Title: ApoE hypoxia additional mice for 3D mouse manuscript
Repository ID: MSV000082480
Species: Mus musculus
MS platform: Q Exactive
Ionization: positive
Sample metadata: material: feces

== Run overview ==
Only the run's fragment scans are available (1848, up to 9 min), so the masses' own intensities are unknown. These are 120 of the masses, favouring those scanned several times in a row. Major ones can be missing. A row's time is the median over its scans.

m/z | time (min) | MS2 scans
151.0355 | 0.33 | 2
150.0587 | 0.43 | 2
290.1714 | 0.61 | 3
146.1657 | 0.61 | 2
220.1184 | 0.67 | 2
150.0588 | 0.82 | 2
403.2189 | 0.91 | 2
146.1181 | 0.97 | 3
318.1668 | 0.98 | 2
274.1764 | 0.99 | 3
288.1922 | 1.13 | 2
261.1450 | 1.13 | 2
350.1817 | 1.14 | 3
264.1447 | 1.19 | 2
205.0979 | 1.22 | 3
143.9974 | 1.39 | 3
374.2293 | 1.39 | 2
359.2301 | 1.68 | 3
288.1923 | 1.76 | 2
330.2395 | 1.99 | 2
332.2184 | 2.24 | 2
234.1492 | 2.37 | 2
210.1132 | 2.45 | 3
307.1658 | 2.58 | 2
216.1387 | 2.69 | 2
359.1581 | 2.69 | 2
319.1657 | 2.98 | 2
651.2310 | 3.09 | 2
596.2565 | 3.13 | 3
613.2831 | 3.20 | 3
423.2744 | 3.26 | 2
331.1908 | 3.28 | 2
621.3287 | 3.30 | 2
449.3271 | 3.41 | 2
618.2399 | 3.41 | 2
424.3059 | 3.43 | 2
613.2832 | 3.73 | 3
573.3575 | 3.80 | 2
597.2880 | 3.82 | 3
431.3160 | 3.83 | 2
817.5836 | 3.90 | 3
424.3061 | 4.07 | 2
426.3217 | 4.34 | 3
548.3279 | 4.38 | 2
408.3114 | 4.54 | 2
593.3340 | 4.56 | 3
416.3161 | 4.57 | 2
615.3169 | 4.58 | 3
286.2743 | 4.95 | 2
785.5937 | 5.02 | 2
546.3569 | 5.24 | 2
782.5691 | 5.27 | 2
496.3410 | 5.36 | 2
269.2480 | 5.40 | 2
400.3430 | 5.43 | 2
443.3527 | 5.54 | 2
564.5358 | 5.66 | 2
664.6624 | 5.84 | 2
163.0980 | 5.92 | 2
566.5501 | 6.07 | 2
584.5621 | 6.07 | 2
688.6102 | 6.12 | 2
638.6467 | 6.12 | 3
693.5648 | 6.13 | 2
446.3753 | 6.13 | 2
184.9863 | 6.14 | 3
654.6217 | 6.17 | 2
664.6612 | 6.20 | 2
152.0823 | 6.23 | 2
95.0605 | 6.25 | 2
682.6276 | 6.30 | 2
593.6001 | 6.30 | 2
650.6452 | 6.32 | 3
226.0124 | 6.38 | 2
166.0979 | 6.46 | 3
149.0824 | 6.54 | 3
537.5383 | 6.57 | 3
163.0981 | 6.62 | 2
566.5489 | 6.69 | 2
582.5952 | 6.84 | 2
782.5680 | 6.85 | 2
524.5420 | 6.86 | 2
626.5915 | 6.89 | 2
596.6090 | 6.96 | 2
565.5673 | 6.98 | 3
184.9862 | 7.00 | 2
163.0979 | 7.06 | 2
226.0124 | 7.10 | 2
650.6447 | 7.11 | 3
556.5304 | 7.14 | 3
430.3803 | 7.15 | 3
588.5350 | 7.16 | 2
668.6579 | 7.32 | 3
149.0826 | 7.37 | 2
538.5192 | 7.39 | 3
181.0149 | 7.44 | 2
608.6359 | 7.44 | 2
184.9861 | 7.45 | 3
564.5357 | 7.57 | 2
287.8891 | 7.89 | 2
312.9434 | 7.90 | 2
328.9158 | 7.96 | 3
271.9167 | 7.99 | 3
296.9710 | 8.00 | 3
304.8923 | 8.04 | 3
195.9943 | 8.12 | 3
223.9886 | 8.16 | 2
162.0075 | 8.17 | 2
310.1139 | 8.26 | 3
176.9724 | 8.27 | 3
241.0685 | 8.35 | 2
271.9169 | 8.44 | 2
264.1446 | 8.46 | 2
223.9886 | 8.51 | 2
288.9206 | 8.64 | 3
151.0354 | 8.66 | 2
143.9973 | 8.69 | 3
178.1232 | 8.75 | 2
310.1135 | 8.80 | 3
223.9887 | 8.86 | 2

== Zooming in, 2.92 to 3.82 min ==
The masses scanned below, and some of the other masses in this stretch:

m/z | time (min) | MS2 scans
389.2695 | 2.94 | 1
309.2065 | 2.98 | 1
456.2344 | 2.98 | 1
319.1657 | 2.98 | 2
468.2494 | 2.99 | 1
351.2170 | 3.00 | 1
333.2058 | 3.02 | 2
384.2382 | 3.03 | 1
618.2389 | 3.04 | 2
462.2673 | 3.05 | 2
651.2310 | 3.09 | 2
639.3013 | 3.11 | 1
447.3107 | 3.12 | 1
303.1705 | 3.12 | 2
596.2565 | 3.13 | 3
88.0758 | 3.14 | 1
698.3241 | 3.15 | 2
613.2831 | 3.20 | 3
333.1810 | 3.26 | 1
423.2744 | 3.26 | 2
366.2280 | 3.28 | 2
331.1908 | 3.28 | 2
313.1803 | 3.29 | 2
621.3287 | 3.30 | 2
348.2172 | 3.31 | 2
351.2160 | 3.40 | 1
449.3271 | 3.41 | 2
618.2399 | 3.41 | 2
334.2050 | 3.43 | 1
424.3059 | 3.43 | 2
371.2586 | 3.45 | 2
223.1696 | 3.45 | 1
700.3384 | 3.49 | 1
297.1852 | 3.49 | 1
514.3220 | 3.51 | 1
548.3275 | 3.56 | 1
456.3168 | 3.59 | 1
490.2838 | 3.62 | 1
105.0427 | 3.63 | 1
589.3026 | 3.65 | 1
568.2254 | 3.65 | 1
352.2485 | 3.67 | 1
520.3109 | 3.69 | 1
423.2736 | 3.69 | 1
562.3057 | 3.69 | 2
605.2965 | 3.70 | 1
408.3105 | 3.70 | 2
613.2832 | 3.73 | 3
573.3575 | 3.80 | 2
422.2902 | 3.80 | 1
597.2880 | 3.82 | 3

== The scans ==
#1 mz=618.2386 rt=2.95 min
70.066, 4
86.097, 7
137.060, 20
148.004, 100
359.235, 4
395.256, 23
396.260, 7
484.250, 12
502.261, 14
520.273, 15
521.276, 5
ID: [M+Na]+ of C26H45NO10S2; a weak lead is 3-Sulfocholyltaurine, CC(CCC(=O)NCCS(=O)(=O)O)C1CCC2C3C(O)CC4CC(OS(=O)(=O)O)CCC4(C)C3CC(O)C12C or something close to it. (p = 0.51).
Fragment ions:
520.273: C26H43NNaO6S+ (loss of H2O4S)
148.004: C2H7NNaO3S+
137.060: C8H9O2+
86.097: C5H12N+
70.066: C4H8N+
Candidates for C26H45NO10S2 [M+Na]+, with the chance of each:
0.14 3-Sulfocholyltaurine, CC(CCC(=O)NCCS(=O)(=O)O)C1CCC2C3C(O)CC4CC(OS(=O)(=O)O)CCC4(C)C3CC(O)C12C
0.09 CC(CCC(=O)NCCS(=O)(=O)O)C1CCC2C3C(OS(=O)(=O)O)CC4CC(O)CCC4(C)C3CC(O)C12C
0.07 CC(CCC(=O)NCCS(=O)(=O)O)C1CCC2C3C(OS(=O)(=O)O)C(O)C4CC(O)CCC4(C)C3CCC12C
0.70 not listed

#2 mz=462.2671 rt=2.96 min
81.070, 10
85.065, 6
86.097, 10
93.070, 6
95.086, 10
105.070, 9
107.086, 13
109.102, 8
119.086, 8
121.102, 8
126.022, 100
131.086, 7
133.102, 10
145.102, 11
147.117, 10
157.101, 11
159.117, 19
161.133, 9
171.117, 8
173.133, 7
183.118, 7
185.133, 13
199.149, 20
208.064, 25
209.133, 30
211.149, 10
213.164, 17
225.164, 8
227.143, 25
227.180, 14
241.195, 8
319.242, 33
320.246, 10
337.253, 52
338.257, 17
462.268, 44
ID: Tentative composition C26H40NO4S+. Possibly formed in the source. (p = 0.64).
Fragment ions:
462.268: precursor
337.253: C24H33O+ (loss of C2H7NO3S)
319.242: C24H31+
241.195: C18H25+
227.180: C17H23+
227.143: C16H19O+
225.164: C17H21+
213.164: C16H21+
211.149: C16H19+
209.133: C16H17+
208.064: C7H14NO4S+
199.149: C15H19+
185.133: C14H17+
183.118: C14H15+
173.133: C13H17+
171.117: C13H15+
161.133: C12H17+
159.117: C12H15+
157.101: C12H13+
147.117: C11H15+
145.102: C11H13+
133.102: C10H13+
131.086: C10H11+
126.022: C2H8NO3S+
121.102: C9H13+
119.086: C9H11+
109.102: C8H13+
107.086: C8H11+
105.070: C8H9+
95.086: C7H11+
93.070: C7H9+
86.097: C5H12N+
85.065: C5H9O+
81.070: C6H9+

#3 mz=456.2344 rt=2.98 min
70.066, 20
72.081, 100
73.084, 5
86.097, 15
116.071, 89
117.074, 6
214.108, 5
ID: Candidate ion formulas, none certain: C21H34N3O8+ 0.52. Top candidate: [M+H]+ of C21H33N3O8. If C21H34N3O8+: assigned product ions: 214.108 C10H16NO4+, 116.071 C5H10NO2+, 86.097 C5H12N+, 72.081 C4H10N+, 70.066 C4H8N+. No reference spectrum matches.

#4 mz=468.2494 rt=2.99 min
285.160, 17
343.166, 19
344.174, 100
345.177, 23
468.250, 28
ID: Candidate ion formulas, none certain: C26H34N3O5+ 0.38. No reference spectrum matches.

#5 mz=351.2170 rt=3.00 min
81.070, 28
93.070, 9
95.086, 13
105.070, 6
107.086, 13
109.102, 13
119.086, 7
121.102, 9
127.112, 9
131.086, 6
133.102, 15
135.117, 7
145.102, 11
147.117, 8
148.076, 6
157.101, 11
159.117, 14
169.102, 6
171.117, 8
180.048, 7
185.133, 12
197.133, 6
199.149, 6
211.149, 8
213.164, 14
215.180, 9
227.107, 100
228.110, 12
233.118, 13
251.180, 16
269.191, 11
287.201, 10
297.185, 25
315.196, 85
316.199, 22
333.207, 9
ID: Likely formula C20H30O5 ([M+H]+, ion C20H31O5+). (p = 0.86).
Fragment ions:
333.207: C20H29O4+ (loss of H2O)
315.196: C20H27O3+ (loss of 2 H2O)
297.185: C20H25O2+ (loss of 3 H2O)
287.201: C19H27O2+ (loss of CH2O2 + H2O)
269.191: C19H25O+
251.180: C19H23+
233.118: C14H17O3+ (loss of C6H14O2)
215.180: C16H23+ (loss of C4H8O5)
213.164: C16H21+ (loss of C4H10O5)
199.149: C15H19+ (loss of C5H12O5)
185.133: C14H17+ (loss of C6H14O5)
171.117: C13H15+ (loss of C7H16O5)
169.102: C13H13+
159.117: C12H15+ (loss of C8H16O5)
157.101: C12H13+ (loss of C8H18O5)
147.117: C11H15+
145.102: C11H13+
135.117: C10H15+
133.102: C10H13+
131.086: C10H11+
127.112: C8H15O+
121.102: C9H13+
119.086: C9H11+
109.102: C8H13+
107.086: C8H11+
105.070: C8H9+
95.086: C7H11+
93.070: C7H9+
81.070: C6H9+

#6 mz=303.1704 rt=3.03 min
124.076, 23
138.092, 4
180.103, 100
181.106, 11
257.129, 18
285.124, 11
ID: Tentative composition C17H23N2O3+. (p = 0.53).
Fragment ions:
257.129: C15H17N2O2+ (loss of C2H6O)
180.103: C10H14NO2+ (loss of C7H9NO)
138.092: C8H12NO+ (loss of C9H11NO2)
124.076: C7H10NO+ (loss of C10H13NO2)

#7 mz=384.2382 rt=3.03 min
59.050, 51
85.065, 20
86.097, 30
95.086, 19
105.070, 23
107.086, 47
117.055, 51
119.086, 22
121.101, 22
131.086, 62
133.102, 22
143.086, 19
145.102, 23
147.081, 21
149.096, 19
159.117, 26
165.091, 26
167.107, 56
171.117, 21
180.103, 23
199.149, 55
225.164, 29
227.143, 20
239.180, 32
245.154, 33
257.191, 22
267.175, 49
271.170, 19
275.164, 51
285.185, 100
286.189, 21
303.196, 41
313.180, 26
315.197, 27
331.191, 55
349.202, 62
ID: Tentative composition C20H34NO6+. (p = 0.89).
Fragment ions:
349.202: C20H29O5+ (loss of H2O + NH3)
331.191: C20H27O4+ (loss of 2 H2O + NH3)
313.180: C20H25O3+
303.196: C19H27O3+
285.185: C19H25O2+
275.164: C17H23O3+
271.170: C18H23O2+
267.175: C19H23O+
257.191: C18H25O+
239.180: C18H23+
225.164: C17H21+
199.149: C15H19+
180.103: C10H14NO2+
171.117: C13H15+
167.107: C10H15O2+
165.091: C10H13O2+
159.117: C12H15+
149.096: C10H13O+
147.081: C10H11O+
145.102: C11H13+
143.086: C11H11+
133.102: C10H13+
131.086: C10H11+
121.101: C9H13+
119.086: C9H11+
117.055: C5H9O3+
107.086: C8H11+
105.070: C8H9+
95.086: C7H11+
85.065: C5H9O+
59.050: C3H7O+

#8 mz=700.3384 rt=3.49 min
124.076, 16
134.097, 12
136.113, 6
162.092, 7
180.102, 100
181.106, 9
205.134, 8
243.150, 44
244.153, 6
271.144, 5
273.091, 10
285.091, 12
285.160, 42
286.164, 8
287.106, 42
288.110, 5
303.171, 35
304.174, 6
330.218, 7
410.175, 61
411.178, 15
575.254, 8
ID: Likely formula C35H49N5O8S ([M+H]+, ion C35H50N5O8S+). (p = 0.93). Class: Tetrapyrroles and derivatives.
Fragment ions:
575.254: C28H39N4O7S+ (loss of C7H11NO)
410.175: C19H28N3O5S+
330.218: C19H28N3O2+
303.171: C17H23N2O3+
273.091: C11H17N2O4S+
243.150: C15H19N2O+
205.134: C12H17N2O+
180.102: C10H14NO2+
162.092: C10H12NO+
136.113: C9H14N+
134.097: C9H12N+
124.076: C7H10NO+
Candidates for C35H49N5O8S [M+H]+, with the chance of each:
0.06 CCC1=C(C)C(Cc2[nH]c(Cc3[nH]c(CC4NC(=O)C(C)=C4CC)c(C)c3CCC(=O)O)c(CCC(=O)NCCS(=O)(=O)O)c2C)NC1=O (in silico)
0.05 CCC1=C(C)C(Cc2[nH]c(Cc3[nH]c(CC4NC(=O)C(C)=C4CC)c(C)c3CCC(=O)NCCS(=O)(=O)O)c(CCC(=O)O)c2C)NC1=O (in silico)
0.89 not listed

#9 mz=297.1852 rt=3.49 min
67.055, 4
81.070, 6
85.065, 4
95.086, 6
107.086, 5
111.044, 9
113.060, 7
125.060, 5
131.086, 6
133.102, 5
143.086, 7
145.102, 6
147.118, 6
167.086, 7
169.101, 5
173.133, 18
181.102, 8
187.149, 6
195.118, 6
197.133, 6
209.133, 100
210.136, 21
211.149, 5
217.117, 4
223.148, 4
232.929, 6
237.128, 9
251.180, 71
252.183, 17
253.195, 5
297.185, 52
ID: The ion is C20H25O2+. (p = 1.00).
Fragment ions:
297.185: precursor
253.195: C19H25+ (loss of CO2)
251.180: C19H23+ (loss of CH2O2)
237.128: C17H17O+ (loss of C3H8O)
223.148: C17H19+ (loss of C3H6O2)
211.149: C16H19+ (loss of C4H6O2)
209.133: C16H17+ (loss of C4H8O2)
197.133: C15H17+ (loss of C5H8O2)
195.118: C15H15+ (loss of C5H10O2)
187.149: C14H19+ (loss of C6H6O2)
181.102: C14H13+ (loss of C6H12O2)
173.133: C13H17+ (loss of C7H8O2)
169.101: C13H13+ (loss of C7H12O2)
167.086: C13H11+ (loss of C7H14O2)
147.118: C11H15+ (loss of C9H10O2)
145.102: C11H13+ (loss of C9H12O2)
143.086: C11H11+ (loss of C9H14O2)
133.102: C10H13+ (loss of C10H12O2)
131.086: C10H11+ (loss of C10H14O2)
125.060: C7H9O2+ (loss of C13H16)
113.060: C6H9O2+ (loss of C14H16)
111.044: C6H7O2+ (loss of C14H18)
107.086: C8H11+ (loss of C12H14O2)
95.086: C7H11+
85.065: C5H9O+
81.070: C6H9+
67.055: C5H7+

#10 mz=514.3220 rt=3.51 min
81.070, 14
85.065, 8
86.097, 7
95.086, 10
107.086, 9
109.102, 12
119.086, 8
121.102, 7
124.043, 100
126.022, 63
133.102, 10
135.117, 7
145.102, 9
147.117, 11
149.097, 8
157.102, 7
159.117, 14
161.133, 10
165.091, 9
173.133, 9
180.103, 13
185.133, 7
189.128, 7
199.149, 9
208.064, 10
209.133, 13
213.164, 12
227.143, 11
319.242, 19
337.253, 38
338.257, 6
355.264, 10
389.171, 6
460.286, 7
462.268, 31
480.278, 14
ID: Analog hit: taurohyocholic acid | CC(CCC(=O)NCCS(=O)(=O)O)C1CCC2C3C(O)C(O)C4CC(O)CCC4(C)C3CCC12C | [M+H-H2O]+ | delta +16.0313 | +CH4. Ion formula C27H48NO6S+. Treat the relationship as a lead only.
Fragment ions:
480.278: C26H42NO5S+
462.268: C26H40NO4S+
355.264: C24H35O2+
337.253: C24H33O+
319.242: C24H31+
227.143: C16H19O+
213.164: C16H21+
208.064: C7H14NO4S+
199.149: C15H19+
189.128: C13H17O+
185.133: C14H17+
173.133: C13H17+
161.133: C12H17+
159.117: C12H15+
147.117: C11H15+
145.102: C11H13+
135.117: C10H15+
133.102: C10H13+
126.022: C2H8NO3S+
124.043: C3H10NO2S+
121.102: C9H13+
119.086: C9H11+
109.102: C8H13+
95.086: C7H11+
85.065: C5H9O+
81.070: C6H9+

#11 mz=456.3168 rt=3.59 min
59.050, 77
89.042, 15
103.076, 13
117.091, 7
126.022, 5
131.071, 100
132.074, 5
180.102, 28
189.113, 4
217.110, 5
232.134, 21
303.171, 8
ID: Tentative composition C21H46NO9+. (p = 0.88).
Fragment ions:
232.134: C14H18NO2+
189.113: C9H17O4+
180.102: C10H14NO2+
131.071: C6H11O3+
117.091: C6H13O2+
103.076: C5H11O2+
59.050: C3H7O+

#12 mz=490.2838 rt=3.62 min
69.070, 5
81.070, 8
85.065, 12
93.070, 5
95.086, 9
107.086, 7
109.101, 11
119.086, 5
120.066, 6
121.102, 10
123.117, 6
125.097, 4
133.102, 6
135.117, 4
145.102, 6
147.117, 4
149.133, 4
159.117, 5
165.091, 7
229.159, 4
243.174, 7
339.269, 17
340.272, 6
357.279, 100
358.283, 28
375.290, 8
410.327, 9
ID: Likely formula C24H40O7S ([M+NH4]+, ion C24H44NO7S+).

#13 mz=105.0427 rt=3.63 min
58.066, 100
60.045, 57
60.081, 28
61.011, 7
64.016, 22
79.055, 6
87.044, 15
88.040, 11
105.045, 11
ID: The ion is C4H6N2Na+. Another ion of the same compound would help confirm this.

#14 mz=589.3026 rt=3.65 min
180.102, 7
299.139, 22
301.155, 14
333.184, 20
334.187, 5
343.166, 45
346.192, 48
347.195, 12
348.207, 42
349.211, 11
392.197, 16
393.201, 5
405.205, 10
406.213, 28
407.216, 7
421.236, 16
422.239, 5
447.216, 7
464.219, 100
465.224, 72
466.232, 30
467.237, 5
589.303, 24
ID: Likely formula C33H40N4O6 ([M+H]+, ion C33H41N4O6+). (p = 0.82).
Fragment ions:
589.303: precursor
464.219: C26H30N3O5+ (loss of C7H11NO)
421.236: C25H31N3O3+•
406.213: C24H28N3O3+ (loss of C9H13NO3)
405.205: C24H27N3O3+•
392.197: C23H26N3O3+ (loss of C10H15NO3)
348.207: C22H26N3O+
346.192: C22H24N3O+
343.166: C19H23N2O4+
333.184: C21H23N3O+•
301.155: C17H21N2O3+
299.139: C17H19N2O3+
180.102: C10H14NO2+
Candidates for C33H40N4O6 [M+H]+, with the chance of each:
0.10 CC=C1C(=CC2=NC(=Cc3[nH]c(CC4NC(=O)C(CC)=C4C)c(C)c3CCC(=O)O)C(CCC(=O)O)=C2C)NC(=O)C1C (in silico)
0.90 not listed

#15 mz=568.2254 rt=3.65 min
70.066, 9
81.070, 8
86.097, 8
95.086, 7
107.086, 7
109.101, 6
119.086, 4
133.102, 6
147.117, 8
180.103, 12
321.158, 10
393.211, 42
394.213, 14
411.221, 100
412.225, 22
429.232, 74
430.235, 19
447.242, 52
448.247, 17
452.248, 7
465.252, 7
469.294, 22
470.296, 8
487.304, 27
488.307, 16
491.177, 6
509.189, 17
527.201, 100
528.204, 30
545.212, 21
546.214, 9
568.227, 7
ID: Low-mass fragments fit 147.117 C11H15+, 133.102 C10H13+, 109.101 C8H13+, 107.086 C8H11+, 95.086 C7H11+, 86.097 C5H12N+, 81.070 C6H9+, 70.066 C4H8N+. No formula scored well. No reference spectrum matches.

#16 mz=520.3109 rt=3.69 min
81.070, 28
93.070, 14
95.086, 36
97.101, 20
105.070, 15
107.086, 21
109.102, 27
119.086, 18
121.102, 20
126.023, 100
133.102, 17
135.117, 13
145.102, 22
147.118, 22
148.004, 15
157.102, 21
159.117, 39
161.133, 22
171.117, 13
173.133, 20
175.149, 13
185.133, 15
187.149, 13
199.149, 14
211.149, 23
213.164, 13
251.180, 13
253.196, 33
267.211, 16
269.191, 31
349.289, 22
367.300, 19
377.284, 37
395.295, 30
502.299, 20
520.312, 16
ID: Tentative composition C25H46NO10+. The call may need more than this one scan. (p = 0.59).
Fragment ions:
520.312: precursor
269.191: C19H25O+
267.211: C20H27+
253.196: C19H25+
251.180: C19H23+
213.164: C16H21+
211.149: C16H19+
199.149: C15H19+
187.149: C14H19+
185.133: C14H17+
175.149: C13H19+
173.133: C13H17+
171.117: C13H15+
161.133: C12H17+
159.117: C12H15+
157.102: C12H13+
147.118: C11H15+
145.102: C11H13+
135.117: C10H15+
133.102: C10H13+
121.102: C9H13+
119.086: C9H11+
109.102: C8H13+
107.086: C8H11+
105.070: C8H9+
97.101: C7H13+
95.086: C7H11+
93.070: C7H9+
81.070: C6H9+

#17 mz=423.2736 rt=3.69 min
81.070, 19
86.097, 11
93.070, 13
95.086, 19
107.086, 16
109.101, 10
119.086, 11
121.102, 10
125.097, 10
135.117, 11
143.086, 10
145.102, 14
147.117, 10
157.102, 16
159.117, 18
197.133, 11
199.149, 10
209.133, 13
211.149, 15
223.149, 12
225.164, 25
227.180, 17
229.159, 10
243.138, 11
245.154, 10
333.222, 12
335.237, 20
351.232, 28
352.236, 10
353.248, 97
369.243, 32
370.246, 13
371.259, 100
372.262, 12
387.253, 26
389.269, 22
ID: Neutral losses: 2 H2O to 387.253, 3 H2O to 369.243. Low-mass fragments fit 159.117 C12H15+, 157.102 C12H13+, 147.117 C11H15+, 145.102 C11H13+, 143.086 C11H11+, 135.117 C10H15+, 125.097 C8H13O+, 121.102 C9H13+, 119.086 C9H11+, 109.101 C8H13+, 107.086 C8H11+, 95.086 C7H11+, 93.070 C7H9+, 86.097 C5H12N+, 81.070 C6H9+. No formula scored well. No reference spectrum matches.

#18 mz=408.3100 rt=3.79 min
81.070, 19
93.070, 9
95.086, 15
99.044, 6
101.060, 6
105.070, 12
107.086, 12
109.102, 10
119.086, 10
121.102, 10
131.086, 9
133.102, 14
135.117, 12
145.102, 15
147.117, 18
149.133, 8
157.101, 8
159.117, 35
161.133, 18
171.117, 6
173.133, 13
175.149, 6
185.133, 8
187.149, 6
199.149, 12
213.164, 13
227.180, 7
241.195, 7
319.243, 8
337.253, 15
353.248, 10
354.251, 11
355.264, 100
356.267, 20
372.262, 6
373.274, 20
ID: [M+NH4]+ of C24H38O4; a weak lead is 7alpha-hydroxy-3-oxo-5beta-cholan-24-oate, CC(CCC(=O)O)C1CCC2C3C(O)CC4CC(=O)CCC4(C)C3CCC12C or something close to it. (p = 0.66).
Fragment ions:
373.274: C24H37O3+ (loss of H2O + NH3)
355.264: C24H35O2+ (loss of 2 H2O + NH3)
337.253: C24H33O+
319.243: C24H31+
213.164: C16H21+
199.149: C15H19+
187.149: C14H19+
185.133: C14H17+
175.149: C13H19+
173.133: C13H17+
171.117: C13H15+
161.133: C12H17+
159.117: C12H15+
157.101: C12H13+
149.133: C11H17+
147.117: C11H15+
145.102: C11H13+
135.117: C10H15+
133.102: C10H13+
131.086: C10H11+
121.102: C9H13+
119.086: C9H11+
109.102: C8H13+
107.086: C8H11+
105.070: C8H9+
101.060: C5H9O2+
99.044: C5H7O2+
95.086: C7H11+
93.070: C7H9+
81.070: C6H9+

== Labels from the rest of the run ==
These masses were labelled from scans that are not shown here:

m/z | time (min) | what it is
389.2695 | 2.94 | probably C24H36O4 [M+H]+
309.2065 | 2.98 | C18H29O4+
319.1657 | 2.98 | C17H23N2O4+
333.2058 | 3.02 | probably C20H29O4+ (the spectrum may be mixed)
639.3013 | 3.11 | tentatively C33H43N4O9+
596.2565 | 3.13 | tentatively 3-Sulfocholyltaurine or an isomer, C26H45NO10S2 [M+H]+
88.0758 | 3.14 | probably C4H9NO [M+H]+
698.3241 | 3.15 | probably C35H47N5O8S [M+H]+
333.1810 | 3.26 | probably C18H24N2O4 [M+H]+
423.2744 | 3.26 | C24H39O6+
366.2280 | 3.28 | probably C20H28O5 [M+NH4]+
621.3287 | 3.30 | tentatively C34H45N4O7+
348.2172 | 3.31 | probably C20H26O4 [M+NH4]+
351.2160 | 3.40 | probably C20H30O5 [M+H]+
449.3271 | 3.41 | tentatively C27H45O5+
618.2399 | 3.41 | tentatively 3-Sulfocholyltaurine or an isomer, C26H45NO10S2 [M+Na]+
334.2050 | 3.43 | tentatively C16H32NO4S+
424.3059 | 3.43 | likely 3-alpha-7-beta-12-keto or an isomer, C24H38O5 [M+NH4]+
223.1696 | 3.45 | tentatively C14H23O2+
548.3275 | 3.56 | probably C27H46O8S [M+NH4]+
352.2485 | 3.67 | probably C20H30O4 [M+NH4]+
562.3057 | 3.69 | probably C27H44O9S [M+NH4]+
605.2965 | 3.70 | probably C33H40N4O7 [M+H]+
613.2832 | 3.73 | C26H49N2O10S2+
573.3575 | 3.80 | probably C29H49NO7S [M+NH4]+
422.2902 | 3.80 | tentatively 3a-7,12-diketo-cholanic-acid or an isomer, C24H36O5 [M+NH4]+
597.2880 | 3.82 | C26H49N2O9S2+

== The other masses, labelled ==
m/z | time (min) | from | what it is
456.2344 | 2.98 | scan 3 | unlabelled
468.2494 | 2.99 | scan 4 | unlabelled
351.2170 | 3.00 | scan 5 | probably C20H30O5 [M+H]+
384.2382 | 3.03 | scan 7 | tentatively C20H34NO6+
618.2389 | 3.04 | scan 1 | tentatively 3-Sulfocholyltaurine or an isomer, C26H45NO10S2 [M+Na]+
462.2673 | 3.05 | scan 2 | tentatively C26H40NO4S+
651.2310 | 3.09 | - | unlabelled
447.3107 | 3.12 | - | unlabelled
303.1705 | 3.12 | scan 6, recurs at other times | tentatively C17H23N2O3+ (perhaps background, or a peak's tail)
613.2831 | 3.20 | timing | probably [M+NH4]+ of the molecule that gives 596.2565 (tentatively 3-Sulfocholyltaurine or an isomer)
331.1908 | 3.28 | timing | probably [M+H-H2O]+ of the molecule that gives 366.2280 (C20H28O5)
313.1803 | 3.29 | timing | probably [M+H-2H2O]+ of the molecule that gives 366.2280 (C20H28O5)
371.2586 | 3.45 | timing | probably [M+H-2H2O]+ of the molecule that gives 424.3059 (likely 3-alpha-7-beta-12-keto or an isomer)
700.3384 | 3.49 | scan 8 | probably C35H49N5O8S [M+H]+
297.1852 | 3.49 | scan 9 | C20H25O2+
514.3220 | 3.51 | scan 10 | C27H48NO6S+
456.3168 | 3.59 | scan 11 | tentatively C21H46NO9+
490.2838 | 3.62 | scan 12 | probably C24H40O7S [M+NH4]+
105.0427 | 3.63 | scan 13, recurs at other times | probably C4H6N2Na+ (perhaps background, or a peak's tail)
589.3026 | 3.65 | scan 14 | probably C33H40N4O6 [M+H]+
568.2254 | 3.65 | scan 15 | unlabelled
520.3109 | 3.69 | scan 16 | tentatively C25H46NO10+
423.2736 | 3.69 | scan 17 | unlabelled
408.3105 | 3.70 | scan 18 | tentatively 7alpha-hydroxy-3-oxo-5beta-cholan-24-oate or an isomer, C24H38O4 [M+NH4]+

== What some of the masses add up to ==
- At 3.13 min, 2 masses probably come from one molecule, tentatively 3-Sulfocholyltaurine or an isomer (C26H45NO10S2): 596.2565 [M+H]+ and 613.2831 [M+NH4]+.
- At 3.28 min, 3 masses probably come from one molecule, C20H28O5: 366.2280 [M+NH4]+, 331.1908 [M+H-H2O]+ and 313.1803 [M+H-2H2O]+.
- At 3.43 min, 2 masses probably come from one molecule, likely 3-alpha-7-beta-12-keto or an isomer (C24H38O5): 424.3059 [M+NH4]+ and 371.2586 [M+H-2H2O]+.